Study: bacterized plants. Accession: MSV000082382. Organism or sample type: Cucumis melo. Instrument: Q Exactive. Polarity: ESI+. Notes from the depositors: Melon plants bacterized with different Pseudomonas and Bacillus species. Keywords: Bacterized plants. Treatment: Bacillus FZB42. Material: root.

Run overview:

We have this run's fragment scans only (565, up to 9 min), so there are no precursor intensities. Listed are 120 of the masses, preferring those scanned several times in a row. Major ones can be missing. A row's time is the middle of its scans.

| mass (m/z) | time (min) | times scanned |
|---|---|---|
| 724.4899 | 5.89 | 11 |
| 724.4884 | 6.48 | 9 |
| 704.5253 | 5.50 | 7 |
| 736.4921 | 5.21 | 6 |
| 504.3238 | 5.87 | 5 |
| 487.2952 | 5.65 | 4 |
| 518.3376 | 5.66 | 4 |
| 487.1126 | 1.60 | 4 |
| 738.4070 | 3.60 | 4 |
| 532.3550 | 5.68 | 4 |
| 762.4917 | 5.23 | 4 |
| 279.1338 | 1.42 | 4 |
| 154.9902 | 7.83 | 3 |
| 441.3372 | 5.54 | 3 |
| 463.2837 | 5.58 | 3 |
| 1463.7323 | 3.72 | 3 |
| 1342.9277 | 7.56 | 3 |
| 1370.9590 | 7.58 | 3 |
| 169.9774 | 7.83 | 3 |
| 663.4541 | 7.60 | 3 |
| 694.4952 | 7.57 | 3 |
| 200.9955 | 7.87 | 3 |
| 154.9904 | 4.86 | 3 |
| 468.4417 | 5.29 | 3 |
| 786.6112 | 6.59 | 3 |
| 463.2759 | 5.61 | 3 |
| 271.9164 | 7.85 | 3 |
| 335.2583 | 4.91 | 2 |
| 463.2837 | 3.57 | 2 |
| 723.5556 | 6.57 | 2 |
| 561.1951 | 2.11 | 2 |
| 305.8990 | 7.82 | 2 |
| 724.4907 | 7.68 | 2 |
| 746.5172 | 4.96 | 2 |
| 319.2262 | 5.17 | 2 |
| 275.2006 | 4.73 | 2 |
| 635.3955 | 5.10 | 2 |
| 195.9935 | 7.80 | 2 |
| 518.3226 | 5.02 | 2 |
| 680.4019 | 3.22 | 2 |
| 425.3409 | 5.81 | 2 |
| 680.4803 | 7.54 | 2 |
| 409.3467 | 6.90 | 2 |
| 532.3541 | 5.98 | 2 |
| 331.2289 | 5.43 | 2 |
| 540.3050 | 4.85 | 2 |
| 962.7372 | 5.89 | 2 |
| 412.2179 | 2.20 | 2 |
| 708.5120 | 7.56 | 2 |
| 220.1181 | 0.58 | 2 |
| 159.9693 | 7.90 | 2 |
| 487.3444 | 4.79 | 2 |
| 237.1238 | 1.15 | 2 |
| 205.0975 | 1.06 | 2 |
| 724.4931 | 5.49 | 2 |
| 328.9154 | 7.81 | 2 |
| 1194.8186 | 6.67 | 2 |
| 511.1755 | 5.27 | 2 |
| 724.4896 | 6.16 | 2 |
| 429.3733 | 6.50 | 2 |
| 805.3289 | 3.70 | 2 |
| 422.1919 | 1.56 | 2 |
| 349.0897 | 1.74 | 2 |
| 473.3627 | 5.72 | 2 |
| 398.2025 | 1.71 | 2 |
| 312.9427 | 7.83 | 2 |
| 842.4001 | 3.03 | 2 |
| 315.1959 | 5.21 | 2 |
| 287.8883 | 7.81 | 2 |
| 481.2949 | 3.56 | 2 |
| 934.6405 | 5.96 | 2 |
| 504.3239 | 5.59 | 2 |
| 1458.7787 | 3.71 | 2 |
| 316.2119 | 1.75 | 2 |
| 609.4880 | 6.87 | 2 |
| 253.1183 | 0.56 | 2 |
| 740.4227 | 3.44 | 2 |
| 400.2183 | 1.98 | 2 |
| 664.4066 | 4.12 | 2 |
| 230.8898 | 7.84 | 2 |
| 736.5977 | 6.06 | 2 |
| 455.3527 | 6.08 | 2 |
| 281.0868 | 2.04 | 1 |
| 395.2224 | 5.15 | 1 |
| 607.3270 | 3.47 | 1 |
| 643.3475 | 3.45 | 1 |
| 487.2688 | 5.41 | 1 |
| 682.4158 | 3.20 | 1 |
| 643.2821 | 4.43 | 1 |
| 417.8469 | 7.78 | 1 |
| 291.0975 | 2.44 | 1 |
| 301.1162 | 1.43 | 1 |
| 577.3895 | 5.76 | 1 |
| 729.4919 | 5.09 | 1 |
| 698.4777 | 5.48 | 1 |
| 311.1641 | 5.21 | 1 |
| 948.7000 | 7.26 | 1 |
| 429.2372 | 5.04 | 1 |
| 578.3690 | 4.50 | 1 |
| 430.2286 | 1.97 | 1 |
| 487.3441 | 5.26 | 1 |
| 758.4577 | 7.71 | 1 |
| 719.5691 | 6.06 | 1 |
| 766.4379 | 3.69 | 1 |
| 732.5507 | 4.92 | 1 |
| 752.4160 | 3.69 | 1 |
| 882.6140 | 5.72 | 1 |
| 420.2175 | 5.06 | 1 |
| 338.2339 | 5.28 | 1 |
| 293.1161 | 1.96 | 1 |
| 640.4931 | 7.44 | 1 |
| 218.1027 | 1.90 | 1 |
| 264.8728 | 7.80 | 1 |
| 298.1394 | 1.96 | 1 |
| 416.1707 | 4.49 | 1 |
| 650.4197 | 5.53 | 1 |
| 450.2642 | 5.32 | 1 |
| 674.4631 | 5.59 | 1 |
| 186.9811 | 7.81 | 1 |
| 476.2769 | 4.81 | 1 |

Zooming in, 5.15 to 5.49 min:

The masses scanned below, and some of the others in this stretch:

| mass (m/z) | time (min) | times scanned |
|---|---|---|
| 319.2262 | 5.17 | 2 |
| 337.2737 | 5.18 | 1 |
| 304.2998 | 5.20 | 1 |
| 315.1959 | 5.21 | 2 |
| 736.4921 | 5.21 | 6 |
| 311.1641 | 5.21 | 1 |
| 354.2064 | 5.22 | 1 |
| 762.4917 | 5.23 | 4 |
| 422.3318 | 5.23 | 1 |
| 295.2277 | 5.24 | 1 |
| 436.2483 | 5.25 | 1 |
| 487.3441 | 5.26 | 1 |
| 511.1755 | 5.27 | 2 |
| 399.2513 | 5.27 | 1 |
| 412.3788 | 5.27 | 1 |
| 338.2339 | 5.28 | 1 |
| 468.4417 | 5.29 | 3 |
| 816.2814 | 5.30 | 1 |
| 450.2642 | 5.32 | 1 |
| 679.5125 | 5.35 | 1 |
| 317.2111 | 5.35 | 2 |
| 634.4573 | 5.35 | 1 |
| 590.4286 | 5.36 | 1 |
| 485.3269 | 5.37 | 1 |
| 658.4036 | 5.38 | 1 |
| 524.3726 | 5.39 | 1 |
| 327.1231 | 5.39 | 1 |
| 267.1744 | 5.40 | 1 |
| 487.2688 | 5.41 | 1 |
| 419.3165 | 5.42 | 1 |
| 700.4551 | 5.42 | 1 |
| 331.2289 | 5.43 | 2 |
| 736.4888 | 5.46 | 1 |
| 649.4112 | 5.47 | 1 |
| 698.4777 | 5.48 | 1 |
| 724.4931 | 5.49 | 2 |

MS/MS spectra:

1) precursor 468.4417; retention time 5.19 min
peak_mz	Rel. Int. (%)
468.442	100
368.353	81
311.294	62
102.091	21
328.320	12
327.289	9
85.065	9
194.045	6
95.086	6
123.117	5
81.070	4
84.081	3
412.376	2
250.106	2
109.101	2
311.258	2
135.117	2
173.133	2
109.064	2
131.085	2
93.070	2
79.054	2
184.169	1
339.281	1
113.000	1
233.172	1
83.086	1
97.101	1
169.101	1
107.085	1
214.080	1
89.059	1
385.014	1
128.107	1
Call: Tentatively CCCCCCCCCCCCCCCCCC(=O)OCCN1C(C)(C)CC(O)CC1(C)C or a related isomer (C29H57NO3, [M+H]+). Class: Fatty Acyls.
Peaks:
m/z 81.070 C6H9+
m/z 85.065 C5H9O+
m/z 95.086 C7H11+
m/z 102.091 C5H12NO+
m/z 123.117 C9H15+
m/z 311.294 C20H39O2+
m/z 327.289 C20H39O3+
m/z 328.320 C20H42NO2+
m/z 368.353 C23H46NO2+
m/z 468.442 precursor

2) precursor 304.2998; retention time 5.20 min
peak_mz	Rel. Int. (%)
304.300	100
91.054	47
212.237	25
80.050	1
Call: The ion is C21H38N+. Class: Benzene and substituted derivatives.
Peaks:
m/z 91.054 C7H7+
m/z 212.237 C14H30N+
m/z 304.300 precursor

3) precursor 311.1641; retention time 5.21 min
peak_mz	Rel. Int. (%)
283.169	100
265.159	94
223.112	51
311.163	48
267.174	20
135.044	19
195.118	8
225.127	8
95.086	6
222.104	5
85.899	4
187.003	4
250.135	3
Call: The ion is C20H23O3+.
Peaks:
m/z 95.086 C7H11+
m/z 135.044 C8H7O2+
m/z 195.118 C15H15+
m/z 223.112 C16H15O+
m/z 225.127 C16H17O+
m/z 265.159 C19H21O+
m/z 267.174 C19H23O+
m/z 283.169 C19H23O2+
m/z 311.163 precursor

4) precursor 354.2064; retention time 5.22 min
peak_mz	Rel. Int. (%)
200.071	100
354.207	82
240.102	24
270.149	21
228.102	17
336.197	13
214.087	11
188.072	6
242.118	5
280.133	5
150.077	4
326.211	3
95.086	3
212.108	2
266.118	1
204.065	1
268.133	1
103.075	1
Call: The ion is C22H28NO3+.
Peaks:
m/z 188.072 C11H10NO2+
m/z 200.071 C12H10NO2+
m/z 214.087 C13H12NO2+
m/z 228.102 C14H14NO2+
m/z 240.102 C15H14NO2+
m/z 242.118 C15H16NO2+
m/z 270.149 C17H20NO2+
m/z 280.133 C18H18NO2+
m/z 336.197 C22H26NO2+
m/z 354.207 precursor

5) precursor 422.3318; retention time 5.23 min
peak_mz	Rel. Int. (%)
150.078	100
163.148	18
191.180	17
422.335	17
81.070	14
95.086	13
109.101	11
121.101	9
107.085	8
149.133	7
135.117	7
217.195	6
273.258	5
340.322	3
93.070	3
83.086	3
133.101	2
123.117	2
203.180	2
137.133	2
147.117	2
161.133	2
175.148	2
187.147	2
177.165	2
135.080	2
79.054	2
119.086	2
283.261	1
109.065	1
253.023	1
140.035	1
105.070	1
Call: By mass alone: 163.148 C12H19+, 150.078 C6H8N5+, 149.133 C11H17+, 135.117 C10H15+, 121.101 C9H13+, 109.101 C8H13+, 107.085 C8H11+, 95.086 C7H11+, 81.070 C6H9+.

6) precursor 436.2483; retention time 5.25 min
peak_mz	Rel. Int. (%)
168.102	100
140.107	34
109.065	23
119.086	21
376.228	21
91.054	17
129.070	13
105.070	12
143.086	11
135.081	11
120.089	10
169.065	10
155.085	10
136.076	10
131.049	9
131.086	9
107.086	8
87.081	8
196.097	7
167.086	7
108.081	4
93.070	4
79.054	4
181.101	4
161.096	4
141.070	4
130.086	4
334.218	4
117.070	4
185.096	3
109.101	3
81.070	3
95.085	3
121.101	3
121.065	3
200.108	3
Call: Ion formula probably C27H34NO4+.
Peaks:
m/z 79.054 C6H7+
m/z 87.081 C5H11O+
m/z 91.054 C7H7+
m/z 93.070 C7H9+
m/z 105.070 C8H9+
m/z 107.086 C8H11+
m/z 108.081 C7H10N+
m/z 109.065 C7H9O+
m/z 119.086 C9H11+
m/z 129.070 C10H9+
m/z 131.049 C9H7O+
m/z 131.086 C10H11+
m/z 135.081 C9H11O+
m/z 136.076 C8H10NO+
m/z 140.107 C8H14NO+
m/z 143.086 C11H11+
m/z 155.085 C12H11+
m/z 167.086 C13H11+
m/z 168.102 C9H14NO2+
m/z 169.065 C12H9O+
m/z 181.101 C14H13+
m/z 196.097 C10H14NO3+
m/z 376.228 C25H30NO2+

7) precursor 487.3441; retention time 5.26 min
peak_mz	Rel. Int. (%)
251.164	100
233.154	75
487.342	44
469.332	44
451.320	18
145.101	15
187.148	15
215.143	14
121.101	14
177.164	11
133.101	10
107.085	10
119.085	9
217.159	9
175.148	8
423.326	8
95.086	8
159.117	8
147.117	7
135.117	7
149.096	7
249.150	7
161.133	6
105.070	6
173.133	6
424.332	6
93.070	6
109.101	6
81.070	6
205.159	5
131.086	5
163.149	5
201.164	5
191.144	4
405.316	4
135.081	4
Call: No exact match. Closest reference: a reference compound, CC(=CCCC(CO)C1CCC2(C)C3=C(CCC12C)C1(C)CCC(=O)C(C)(C)C1CC3)C(=O)O ([M+H]+ 471.3469), shifted by +15.9949 (+O). Likely C30H46O5, observed as [M+H]+. Reads as an extra oxygen (hydroxylated or oxidized form). The link is tentative.
Peaks:
m/z 81.070 C6H9+
m/z 93.070 C7H9+
m/z 95.086 C7H11+
m/z 105.070 C8H9+
m/z 107.085 C8H11+
m/z 109.101 C8H13+
m/z 119.085 C9H11+
m/z 121.101 C9H13+
m/z 133.101 C10H13+
m/z 135.081 C9H11O+
m/z 135.117 C10H15+
m/z 145.101 C11H13+
m/z 147.117 C11H15+
m/z 149.096 C10H13O+
m/z 159.117 C12H15+
m/z 161.133 C12H17+
m/z 163.149 C12H19+
m/z 173.133 C13H17+
m/z 175.148 C13H19+
m/z 187.148 C14H19+
m/z 191.144 C13H19O+
m/z 205.159 C14H21O+
m/z 215.143 C15H19O+
m/z 217.159 C15H21O+
m/z 233.154 C15H21O2+
m/z 251.164 C15H23O3+
m/z 423.326 C29H43O2+
m/z 469.332 C30H45O4+
m/z 487.342 precursor

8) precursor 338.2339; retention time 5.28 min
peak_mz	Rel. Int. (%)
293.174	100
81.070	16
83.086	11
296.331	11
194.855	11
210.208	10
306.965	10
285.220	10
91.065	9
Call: The ion is C19H32NO4+. This scan alone may not settle the call.
Peaks:
m/z 81.070 C6H9+
m/z 83.086 C6H11+
m/z 293.174 C17H25O4+

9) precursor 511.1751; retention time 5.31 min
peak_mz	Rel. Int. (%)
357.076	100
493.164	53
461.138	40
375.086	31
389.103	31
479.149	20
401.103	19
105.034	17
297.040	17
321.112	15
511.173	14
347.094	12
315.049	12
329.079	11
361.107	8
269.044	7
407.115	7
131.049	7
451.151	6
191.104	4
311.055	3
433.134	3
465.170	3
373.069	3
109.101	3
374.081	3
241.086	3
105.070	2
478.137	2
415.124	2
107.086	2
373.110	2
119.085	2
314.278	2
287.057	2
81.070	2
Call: Ion C31H27O7+, likely [M+H]+ of C31H26O7; structure open.
Peaks:
m/z 105.034 C7H5O+
m/z 131.049 C9H7O+
m/z 269.044 C15H9O5+
m/z 297.040 C16H9O6+
m/z 315.049 C16H11O7+
m/z 321.112 C20H17O4+
m/z 357.076 C22H13O5+
m/z 361.107 C22H17O5+
m/z 375.086 C22H15O6+
m/z 389.103 C23H17O6+
m/z 401.103 C24H17O6+
m/z 461.138 C30H21O5+
m/z 479.149 C30H23O6+
m/z 493.164 C31H25O6+
m/z 511.173 precursor

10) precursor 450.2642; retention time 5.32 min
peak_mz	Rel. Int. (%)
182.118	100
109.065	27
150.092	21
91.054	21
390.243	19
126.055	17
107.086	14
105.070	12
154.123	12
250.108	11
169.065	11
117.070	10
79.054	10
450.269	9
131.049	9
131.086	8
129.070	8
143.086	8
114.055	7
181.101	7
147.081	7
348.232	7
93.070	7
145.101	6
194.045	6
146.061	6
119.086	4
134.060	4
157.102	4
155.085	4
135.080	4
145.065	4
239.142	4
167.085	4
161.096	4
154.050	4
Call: Ion formula probably C28H36NO4+.
Peaks:
m/z 79.054 C6H7+
m/z 91.054 C7H7+
m/z 93.070 C7H9+
m/z 105.070 C8H9+
m/z 107.086 C8H11+
m/z 109.065 C7H9O+
m/z 114.055 C5H8NO2+
m/z 117.070 C9H9+
m/z 119.086 C9H11+
m/z 126.055 C6H8NO2+
m/z 129.070 C10H9+
m/z 131.049 C9H7O+
m/z 131.086 C10H11+
m/z 134.060 C8H8NO+
m/z 143.086 C11H11+
m/z 145.101 C11H13+
m/z 146.061 C9H8NO+
m/z 147.081 C10H11O+
m/z 150.092 C9H12NO+
m/z 154.123 C9H16NO+
m/z 157.102 C12H13+
m/z 169.065 C12H9O+
m/z 181.101 C14H13+
m/z 182.118 C10H16NO2+
m/z 194.045 C9H8NO4+
m/z 250.108 C13H16NO4+
m/z 348.232 C24H30NO+
m/z 390.243 C26H32NO2+
m/z 450.269 precursor

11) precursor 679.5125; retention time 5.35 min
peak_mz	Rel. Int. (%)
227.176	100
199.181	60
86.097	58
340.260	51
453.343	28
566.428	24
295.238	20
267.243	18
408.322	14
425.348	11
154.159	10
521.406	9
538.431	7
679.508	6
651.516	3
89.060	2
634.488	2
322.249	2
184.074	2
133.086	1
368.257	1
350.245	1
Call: The ion is C36H67N6O6+. Class: Carboxylic acids and derivatives.
Peaks:
m/z 86.097 C5H12N+
m/z 154.159 C10H20N+
m/z 199.181 C11H23N2O+
m/z 227.176 C12H23N2O2+
m/z 267.243 C16H31N2O+
m/z 295.238 C17H31N2O2+
m/z 340.260 C18H34N3O3+
m/z 408.322 C23H42N3O3+
m/z 425.348 C23H45N4O3+
m/z 453.343 C24H45N4O4+
m/z 521.406 C29H53N4O4+
m/z 538.431 C29H56N5O4+
m/z 566.428 C30H56N5O5+
m/z 679.508 precursor

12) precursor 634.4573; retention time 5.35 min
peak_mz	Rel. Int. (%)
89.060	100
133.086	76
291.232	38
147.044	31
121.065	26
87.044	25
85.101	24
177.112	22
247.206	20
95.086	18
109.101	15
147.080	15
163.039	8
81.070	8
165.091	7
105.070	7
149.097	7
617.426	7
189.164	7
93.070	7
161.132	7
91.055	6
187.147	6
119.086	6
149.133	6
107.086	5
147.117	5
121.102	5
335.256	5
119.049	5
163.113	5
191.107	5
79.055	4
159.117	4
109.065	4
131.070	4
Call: By mass alone: 161.132 C12H17+, 149.097 C10H13O+, 147.117 C11H15+, 133.086 C6H13O3+, 121.102 C9H13+, 121.065 C8H9O+, 119.086 C9H11+, 109.101 C8H13+, 107.086 C8H11+, 105.070 C8H9+, 95.086 C7H11+, 93.070 C7H9+, 91.055 C7H7+, 89.060 C4H9O2+, 87.044 C4H7O2+, 85.101 C6H13+, 81.070 C6H9+. Possible markers: 133.086 (polyethylene glycol unit), 89.060 (polyethylene glycol unit).

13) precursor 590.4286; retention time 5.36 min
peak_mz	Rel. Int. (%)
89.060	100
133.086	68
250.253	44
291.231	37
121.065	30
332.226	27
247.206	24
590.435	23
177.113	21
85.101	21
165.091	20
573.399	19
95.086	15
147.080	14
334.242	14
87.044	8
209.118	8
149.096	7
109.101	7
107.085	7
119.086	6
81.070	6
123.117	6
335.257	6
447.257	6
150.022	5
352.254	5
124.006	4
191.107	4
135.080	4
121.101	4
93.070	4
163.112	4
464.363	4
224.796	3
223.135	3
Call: The ion is C31H60NO9+. Class: Phenol ethers.
Peaks:
m/z 81.070 C6H9+
m/z 85.101 C6H13+
m/z 87.044 C4H7O2+
m/z 95.086 C7H11+
m/z 107.085 C8H11+
m/z 109.101 C8H13+
m/z 119.086 C9H11+
m/z 121.065 C8H9O+
m/z 121.101 C9H13+
m/z 123.117 C9H15+
m/z 135.080 C9H11O+
m/z 147.080 C10H11O+
m/z 149.096 C10H13O+
m/z 165.091 C10H13O2+
m/z 191.107 C12H15O2+
m/z 209.118 C12H17O3+
m/z 247.206 C17H27O+
m/z 250.253 C17H32N+
m/z 291.231 C19H31O2+
m/z 573.399 C31H57O9+

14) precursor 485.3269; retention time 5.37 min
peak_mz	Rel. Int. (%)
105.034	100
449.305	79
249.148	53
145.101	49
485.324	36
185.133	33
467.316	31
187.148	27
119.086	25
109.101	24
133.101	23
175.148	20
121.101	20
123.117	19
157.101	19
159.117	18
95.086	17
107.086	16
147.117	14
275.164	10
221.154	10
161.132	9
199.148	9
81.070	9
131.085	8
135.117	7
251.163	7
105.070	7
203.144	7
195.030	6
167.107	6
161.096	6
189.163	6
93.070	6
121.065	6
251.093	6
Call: The ion is C30H45O5+.
Peaks:
m/z 81.070 C6H9+
m/z 93.070 C7H9+
m/z 95.086 C7H11+
m/z 105.034 C7H5O+
m/z 105.070 C8H9+
m/z 107.086 C8H11+
m/z 109.101 C8H13+
m/z 119.086 C9H11+
m/z 121.065 C8H9O+
m/z 121.101 C9H13+
m/z 123.117 C9H15+
m/z 131.085 C10H11+
m/z 133.101 C10H13+
m/z 135.117 C10H15+
m/z 145.101 C11H13+
m/z 147.117 C11H15+
m/z 157.101 C12H13+
m/z 159.117 C12H15+
m/z 161.096 C11H13O+
m/z 161.132 C12H17+
m/z 167.107 C10H15O2+
m/z 175.148 C13H19+
m/z 185.133 C14H17+
m/z 187.148 C14H19+
m/z 189.163 C14H21+
m/z 195.030 C9H7O5+
m/z 199.148 C15H19+
m/z 203.144 C14H19O+
m/z 221.154 C14H21O2+
m/z 249.148 C15H21O3+
m/z 251.093 C13H15O5+
m/z 251.163 C15H23O3+
m/z 275.164 C17H23O3+
m/z 449.305 C30H41O3+
m/z 467.316 C30H43O4+
m/z 485.324 precursor

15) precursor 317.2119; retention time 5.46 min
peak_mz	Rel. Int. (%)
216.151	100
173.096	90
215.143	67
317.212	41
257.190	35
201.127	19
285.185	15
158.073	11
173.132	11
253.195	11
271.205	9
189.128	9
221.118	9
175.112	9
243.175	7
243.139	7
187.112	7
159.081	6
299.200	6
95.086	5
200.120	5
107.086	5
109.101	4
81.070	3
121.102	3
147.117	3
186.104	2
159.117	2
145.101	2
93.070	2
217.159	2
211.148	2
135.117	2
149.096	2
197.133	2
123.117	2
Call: The ion is C20H29O3+.
Peaks:
m/z 95.086 C7H11+
m/z 107.086 C8H11+
m/z 109.101 C8H13+
m/z 158.073 C11H10O+•
m/z 159.081 C11H11O+
m/z 173.096 C12H13O+
m/z 173.132 C13H17+
m/z 175.112 C12H15O+
m/z 187.112 C13H15O+
m/z 189.128 C13H17O+
m/z 201.127 C14H17O+
m/z 215.143 C15H19O+
m/z 216.151 C15H20O+•
m/z 221.118 C13H17O3+
m/z 243.139 C16H19O2+
m/z 243.175 C17H23O+
m/z 253.195 C19H25+
m/z 257.190 C18H25O+
m/z 271.205 C19H27O+
m/z 285.185 C19H25O2+
m/z 299.200 C20H27O2+
m/z 317.212 precursor

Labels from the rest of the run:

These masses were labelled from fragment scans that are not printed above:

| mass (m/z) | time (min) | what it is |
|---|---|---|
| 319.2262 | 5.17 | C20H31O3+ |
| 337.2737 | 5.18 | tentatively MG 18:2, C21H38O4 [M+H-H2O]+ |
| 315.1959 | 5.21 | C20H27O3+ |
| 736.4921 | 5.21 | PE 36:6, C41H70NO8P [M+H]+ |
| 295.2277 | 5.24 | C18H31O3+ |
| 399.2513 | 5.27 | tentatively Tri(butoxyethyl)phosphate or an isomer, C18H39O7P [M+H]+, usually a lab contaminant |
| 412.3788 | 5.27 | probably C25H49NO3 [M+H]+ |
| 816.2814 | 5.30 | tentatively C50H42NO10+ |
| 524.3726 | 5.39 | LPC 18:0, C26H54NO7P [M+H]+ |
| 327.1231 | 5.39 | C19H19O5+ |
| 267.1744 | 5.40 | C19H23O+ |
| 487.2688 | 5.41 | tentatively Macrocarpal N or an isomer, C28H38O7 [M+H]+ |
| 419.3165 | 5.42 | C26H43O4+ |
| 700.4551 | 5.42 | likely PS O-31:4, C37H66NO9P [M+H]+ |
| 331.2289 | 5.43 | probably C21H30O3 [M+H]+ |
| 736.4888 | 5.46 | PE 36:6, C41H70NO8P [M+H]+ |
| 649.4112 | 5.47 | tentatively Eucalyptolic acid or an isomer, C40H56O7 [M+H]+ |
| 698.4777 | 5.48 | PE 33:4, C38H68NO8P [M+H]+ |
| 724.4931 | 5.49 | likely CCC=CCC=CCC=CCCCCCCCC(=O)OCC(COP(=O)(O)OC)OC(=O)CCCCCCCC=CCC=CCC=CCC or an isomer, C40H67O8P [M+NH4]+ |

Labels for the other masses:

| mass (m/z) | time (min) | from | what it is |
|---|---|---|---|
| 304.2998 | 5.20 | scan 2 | C21H38N+ |
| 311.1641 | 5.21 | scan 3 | C20H23O3+ |
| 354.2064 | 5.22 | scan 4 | C22H28NO3+ |
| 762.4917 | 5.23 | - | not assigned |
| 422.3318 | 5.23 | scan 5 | not assigned |
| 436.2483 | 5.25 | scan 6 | tentatively C27H34NO4+ |
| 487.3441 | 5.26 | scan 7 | probably C30H46O5 [M+H]+ |
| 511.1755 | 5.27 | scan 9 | probably C31H26O7 [M+H]+ |
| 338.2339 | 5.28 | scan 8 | probably C19H32NO4+ |
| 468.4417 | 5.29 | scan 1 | tentatively CCCCCCCCCCCCCCCCCC(=O)OCCN1C(C)(C)CC(O)CC1(C)C or an isomer, C29H57NO3 [M+H]+, usually a lab contaminant |
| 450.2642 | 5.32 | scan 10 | tentatively C28H36NO4+ |
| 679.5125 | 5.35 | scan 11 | C36H67N6O6+ |
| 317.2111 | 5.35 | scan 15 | C20H29O3+ |
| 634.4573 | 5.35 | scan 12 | not assigned |
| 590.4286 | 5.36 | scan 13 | C31H60NO9+ |
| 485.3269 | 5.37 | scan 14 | C30H45O5+ |
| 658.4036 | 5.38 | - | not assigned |